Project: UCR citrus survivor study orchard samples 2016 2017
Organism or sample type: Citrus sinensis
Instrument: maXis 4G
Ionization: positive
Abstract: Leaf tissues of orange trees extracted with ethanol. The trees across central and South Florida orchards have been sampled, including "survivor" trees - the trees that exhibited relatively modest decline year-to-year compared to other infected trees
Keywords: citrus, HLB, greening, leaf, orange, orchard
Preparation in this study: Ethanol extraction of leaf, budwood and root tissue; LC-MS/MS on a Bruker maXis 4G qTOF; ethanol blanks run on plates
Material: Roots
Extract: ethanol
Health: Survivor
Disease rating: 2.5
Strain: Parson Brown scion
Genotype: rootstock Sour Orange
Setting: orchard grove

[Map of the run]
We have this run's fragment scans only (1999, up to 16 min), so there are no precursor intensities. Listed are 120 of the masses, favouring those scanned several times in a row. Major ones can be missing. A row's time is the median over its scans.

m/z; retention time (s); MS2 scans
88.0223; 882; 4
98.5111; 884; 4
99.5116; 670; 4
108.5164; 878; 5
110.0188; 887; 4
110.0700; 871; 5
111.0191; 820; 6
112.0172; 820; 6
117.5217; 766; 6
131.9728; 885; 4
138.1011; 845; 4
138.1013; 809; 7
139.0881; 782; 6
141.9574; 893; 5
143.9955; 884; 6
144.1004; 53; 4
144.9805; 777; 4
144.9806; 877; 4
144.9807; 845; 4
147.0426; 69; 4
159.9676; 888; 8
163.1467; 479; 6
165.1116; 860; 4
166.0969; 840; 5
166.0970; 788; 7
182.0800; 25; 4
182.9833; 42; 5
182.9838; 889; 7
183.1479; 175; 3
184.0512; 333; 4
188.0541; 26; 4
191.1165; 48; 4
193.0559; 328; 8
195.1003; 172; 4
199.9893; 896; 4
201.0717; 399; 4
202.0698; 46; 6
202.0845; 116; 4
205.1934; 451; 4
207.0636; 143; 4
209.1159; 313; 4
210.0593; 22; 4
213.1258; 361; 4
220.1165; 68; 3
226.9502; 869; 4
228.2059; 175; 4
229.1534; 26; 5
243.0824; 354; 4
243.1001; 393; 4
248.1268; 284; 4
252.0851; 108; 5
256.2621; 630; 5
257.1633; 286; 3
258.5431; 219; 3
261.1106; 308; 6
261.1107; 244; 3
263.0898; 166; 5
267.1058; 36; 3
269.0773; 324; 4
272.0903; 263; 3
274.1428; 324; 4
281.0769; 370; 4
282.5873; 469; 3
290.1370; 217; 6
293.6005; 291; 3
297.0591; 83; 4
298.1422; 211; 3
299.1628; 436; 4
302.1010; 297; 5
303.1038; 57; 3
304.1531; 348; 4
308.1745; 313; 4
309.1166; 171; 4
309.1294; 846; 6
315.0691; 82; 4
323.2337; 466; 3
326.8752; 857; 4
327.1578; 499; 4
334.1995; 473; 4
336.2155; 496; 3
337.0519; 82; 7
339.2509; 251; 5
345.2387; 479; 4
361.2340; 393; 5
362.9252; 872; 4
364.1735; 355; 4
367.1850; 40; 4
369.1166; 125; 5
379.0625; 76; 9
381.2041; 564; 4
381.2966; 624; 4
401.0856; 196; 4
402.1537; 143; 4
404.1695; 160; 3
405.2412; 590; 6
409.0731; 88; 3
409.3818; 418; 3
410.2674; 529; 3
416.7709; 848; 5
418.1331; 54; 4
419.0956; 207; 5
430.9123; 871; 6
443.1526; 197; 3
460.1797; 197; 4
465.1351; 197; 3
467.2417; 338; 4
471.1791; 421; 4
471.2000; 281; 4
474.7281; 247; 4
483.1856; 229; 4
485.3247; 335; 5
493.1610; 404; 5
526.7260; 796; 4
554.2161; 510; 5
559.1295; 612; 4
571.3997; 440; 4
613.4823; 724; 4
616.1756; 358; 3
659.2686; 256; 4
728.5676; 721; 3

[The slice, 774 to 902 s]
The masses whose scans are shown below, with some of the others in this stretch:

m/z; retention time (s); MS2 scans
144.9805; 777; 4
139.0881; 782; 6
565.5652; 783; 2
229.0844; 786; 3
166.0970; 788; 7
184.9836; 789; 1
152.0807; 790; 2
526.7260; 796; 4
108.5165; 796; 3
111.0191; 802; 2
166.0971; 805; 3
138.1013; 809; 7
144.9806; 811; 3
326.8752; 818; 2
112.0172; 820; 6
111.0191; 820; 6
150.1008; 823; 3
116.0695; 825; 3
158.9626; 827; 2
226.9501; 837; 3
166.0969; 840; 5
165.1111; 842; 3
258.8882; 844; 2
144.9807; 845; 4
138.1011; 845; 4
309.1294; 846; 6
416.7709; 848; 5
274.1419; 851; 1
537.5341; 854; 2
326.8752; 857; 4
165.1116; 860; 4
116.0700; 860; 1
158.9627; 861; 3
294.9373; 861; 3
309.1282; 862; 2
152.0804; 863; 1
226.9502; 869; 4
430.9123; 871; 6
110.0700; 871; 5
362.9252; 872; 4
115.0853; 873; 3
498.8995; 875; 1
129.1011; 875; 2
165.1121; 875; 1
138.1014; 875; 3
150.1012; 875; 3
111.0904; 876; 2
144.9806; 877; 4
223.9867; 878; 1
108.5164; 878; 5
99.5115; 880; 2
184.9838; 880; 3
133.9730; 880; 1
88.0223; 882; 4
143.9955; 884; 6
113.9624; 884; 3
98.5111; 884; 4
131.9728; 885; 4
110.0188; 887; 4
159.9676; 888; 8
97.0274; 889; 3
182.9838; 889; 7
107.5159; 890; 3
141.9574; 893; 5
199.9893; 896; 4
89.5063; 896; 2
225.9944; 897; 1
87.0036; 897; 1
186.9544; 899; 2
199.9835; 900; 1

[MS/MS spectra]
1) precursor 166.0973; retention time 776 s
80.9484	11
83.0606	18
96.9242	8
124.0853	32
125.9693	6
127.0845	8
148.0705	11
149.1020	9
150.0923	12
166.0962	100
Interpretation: Tentative composition C8H12N3O+. A better scan would help confirm this.

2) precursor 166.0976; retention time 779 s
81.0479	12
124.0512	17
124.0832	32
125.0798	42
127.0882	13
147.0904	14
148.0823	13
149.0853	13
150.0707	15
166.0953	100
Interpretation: The ion is C8H12N3O+. A better scan would help confirm this.

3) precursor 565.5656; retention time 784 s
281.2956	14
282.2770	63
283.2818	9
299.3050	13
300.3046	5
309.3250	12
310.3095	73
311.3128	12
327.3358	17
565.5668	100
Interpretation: Likely N-[2-(hexadecanoylamino)ethyl]octadecanamide, CCCCCCCCCCCCCCCCCC(=O)NCCNC(=O)CCCCCCCCCCCCCCC or a close isomer (C36H72N2O2, [M+H]+). Class: Fatty Acyls.
Peaks:
282.2770 C18H36NO+
299.3050 C18H39N2O+
309.3250 C20H41N2+
310.3095 C20H40NO+
327.3358 C20H43N2O+
565.5668 C36H73N2O2+ precursor

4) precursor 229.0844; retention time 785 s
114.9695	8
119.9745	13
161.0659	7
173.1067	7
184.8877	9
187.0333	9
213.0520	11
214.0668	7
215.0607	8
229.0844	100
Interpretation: The ion is C14H13O3+. A better scan would help confirm this.

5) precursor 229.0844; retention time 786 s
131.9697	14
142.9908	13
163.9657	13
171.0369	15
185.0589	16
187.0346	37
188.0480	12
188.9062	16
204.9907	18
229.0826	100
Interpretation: The ion is C14H13O3+. A better scan would help confirm this.

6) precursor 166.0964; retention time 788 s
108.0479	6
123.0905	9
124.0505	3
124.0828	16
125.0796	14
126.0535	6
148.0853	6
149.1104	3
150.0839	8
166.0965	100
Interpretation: Tentative composition C8H12N3O+. A better scan would help confirm this.

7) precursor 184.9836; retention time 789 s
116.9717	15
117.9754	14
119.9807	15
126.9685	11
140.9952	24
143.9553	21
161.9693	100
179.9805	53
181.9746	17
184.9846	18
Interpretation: Likely inorganic or metal-containing ion. A better scan would help confirm this.

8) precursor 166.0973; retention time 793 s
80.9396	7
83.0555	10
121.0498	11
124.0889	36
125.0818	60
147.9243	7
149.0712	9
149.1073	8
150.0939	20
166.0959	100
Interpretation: The ion is C8H12N3O+. A better scan would help confirm this.

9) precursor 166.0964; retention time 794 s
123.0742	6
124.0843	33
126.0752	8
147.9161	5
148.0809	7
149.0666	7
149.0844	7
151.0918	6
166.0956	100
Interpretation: Tentative composition C8H12N3O+.

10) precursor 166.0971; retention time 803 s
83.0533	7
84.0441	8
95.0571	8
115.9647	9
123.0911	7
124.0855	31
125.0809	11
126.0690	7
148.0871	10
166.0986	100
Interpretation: Losses from the precursor: C2H2O to 124.0855, HNCO to 123.0911. Low-mass fragments fit 123.0911 C7H11N2+, 84.0441 C4H6NO+. Commonly read as 84.0441 (glutamate or glutamine fragment), though other structures fit.

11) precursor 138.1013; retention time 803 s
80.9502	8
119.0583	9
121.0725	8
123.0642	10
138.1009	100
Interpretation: Tentative composition C7H12N3+. A better scan would help confirm this.

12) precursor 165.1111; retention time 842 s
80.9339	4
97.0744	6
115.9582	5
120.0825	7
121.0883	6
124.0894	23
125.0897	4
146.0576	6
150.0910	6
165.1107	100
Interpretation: Not annotated.

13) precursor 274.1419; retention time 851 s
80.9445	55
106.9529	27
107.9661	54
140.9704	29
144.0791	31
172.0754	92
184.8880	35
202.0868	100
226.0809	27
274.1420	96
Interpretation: Tentative composition C16H20NO3+. A better scan would help confirm this.

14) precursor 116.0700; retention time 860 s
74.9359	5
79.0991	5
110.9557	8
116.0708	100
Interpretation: Tentative composition C5H10NO2+.

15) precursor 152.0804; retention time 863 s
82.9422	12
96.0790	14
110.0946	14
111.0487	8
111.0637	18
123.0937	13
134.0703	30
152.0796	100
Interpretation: Tentative composition C7H10N3O+. A better scan would help confirm this.

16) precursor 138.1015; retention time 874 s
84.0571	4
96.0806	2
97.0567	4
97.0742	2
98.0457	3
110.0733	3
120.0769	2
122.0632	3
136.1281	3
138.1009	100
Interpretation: The ion is C7H12N3+. A better scan would help confirm this.

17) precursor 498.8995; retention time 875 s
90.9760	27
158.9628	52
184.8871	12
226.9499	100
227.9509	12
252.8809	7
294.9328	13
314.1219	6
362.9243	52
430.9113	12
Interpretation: Likely salt cluster ion.

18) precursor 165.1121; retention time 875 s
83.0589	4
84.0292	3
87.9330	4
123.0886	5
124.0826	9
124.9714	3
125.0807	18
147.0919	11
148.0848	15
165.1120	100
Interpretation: Tentative composition C8H13N4+. A better scan would help confirm this.

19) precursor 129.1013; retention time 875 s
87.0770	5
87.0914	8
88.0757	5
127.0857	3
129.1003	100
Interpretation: Tentative composition C6H13N2O+.
Peaks:
87.0914 C4H11N2+ (loss of C2H2O)
88.0757 C4H10NO+ (loss of C2H3N)
129.1003 C6H13N2O+ precursor

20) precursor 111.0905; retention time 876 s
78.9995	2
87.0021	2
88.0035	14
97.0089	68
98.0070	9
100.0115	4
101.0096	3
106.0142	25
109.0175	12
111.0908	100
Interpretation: Tentative composition C6H11N2+. A better scan would help confirm this.

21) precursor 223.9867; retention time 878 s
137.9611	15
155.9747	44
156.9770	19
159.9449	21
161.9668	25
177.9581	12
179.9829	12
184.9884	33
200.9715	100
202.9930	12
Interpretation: Likely inorganic or metal-containing ion.

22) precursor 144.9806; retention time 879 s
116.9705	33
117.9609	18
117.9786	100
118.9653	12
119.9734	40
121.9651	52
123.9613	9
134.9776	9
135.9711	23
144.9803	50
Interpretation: Likely inorganic or metal-containing ion.

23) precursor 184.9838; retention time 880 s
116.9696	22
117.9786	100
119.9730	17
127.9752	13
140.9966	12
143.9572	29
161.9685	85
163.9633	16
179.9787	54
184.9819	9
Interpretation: Likely inorganic or metal-containing ion.

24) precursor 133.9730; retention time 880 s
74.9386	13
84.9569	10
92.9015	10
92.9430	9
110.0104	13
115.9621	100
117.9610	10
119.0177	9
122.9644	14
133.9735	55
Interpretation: Likely inorganic or metal-containing ion.

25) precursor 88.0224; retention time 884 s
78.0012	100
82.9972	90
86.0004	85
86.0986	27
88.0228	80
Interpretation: Tentative composition C3H6NS+. A better scan would help confirm this.

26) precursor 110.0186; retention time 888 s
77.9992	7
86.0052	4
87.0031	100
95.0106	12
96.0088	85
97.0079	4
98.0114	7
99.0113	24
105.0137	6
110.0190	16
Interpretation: Likely inorganic or metal-containing ion.

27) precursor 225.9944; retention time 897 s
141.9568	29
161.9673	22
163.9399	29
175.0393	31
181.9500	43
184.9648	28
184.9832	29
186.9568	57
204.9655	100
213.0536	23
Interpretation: Likely inorganic or metal-containing ion.

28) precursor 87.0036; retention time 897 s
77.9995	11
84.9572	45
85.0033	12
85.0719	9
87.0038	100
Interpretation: Likely inorganic or metal-containing ion. A better scan would help confirm this.

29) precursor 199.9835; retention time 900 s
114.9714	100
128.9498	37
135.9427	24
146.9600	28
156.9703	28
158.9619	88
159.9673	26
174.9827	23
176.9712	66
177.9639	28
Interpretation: Likely inorganic or metal-containing ion. A better scan would help confirm this.

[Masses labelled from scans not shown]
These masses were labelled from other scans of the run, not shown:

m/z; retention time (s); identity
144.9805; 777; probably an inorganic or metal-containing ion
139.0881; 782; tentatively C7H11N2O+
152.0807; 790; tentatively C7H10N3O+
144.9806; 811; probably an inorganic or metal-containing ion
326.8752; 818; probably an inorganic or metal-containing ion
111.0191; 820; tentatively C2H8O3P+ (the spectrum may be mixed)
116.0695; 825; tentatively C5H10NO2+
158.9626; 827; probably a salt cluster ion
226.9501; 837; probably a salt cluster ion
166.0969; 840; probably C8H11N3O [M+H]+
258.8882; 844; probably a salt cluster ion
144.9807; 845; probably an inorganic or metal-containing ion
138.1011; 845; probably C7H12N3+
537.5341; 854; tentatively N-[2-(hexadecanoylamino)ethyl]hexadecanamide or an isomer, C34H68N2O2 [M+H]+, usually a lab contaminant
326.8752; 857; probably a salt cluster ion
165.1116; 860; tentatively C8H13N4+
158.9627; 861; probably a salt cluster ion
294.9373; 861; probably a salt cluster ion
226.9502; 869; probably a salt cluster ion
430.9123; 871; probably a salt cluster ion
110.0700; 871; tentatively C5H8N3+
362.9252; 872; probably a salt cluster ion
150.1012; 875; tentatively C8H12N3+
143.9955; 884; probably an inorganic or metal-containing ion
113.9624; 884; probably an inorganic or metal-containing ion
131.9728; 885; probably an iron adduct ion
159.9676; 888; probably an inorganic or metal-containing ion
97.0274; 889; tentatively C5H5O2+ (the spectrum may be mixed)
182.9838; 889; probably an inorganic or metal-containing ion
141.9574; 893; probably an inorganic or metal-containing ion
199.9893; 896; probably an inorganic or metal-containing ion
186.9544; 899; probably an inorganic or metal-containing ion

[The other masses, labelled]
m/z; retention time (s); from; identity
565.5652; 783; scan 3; likely N-[2-(hexadecanoylamino)ethyl]octadecanamide or an isomer, C36H72N2O2 [M+H]+, usually a lab contaminant
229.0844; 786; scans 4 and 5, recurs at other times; probably C14H13O3+ (perhaps background, or a peak's tail)
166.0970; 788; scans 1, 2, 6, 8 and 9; tentatively C8H12N3O+
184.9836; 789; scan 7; probably an inorganic or metal-containing ion
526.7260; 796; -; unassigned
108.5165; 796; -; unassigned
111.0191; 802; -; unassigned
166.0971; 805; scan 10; unassigned
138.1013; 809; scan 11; tentatively C7H12N3+
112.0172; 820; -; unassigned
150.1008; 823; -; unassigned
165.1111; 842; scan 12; unassigned
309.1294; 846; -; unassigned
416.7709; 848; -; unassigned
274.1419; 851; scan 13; tentatively C16H20NO3+
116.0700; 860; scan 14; tentatively C5H10NO2+
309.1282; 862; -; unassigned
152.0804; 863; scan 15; tentatively C7H10N3O+
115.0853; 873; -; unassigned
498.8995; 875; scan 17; probably a salt cluster ion
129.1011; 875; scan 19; tentatively C6H13N2O+
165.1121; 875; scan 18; tentatively C8H13N4+
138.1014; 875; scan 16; probably C7H12N3+
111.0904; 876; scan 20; tentatively C6H11N2+
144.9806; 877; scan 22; probably an inorganic or metal-containing ion
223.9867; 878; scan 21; probably an inorganic or metal-containing ion
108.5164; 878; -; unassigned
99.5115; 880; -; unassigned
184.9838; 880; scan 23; probably an inorganic or metal-containing ion
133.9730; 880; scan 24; probably an inorganic or metal-containing ion
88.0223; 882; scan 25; tentatively C3H6NS+
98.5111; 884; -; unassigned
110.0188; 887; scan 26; probably an inorganic or metal-containing ion
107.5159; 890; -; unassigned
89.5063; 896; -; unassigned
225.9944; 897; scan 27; probably an inorganic or metal-containing ion
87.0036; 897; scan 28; probably an inorganic or metal-containing ion
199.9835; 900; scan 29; probably an inorganic or metal-containing ion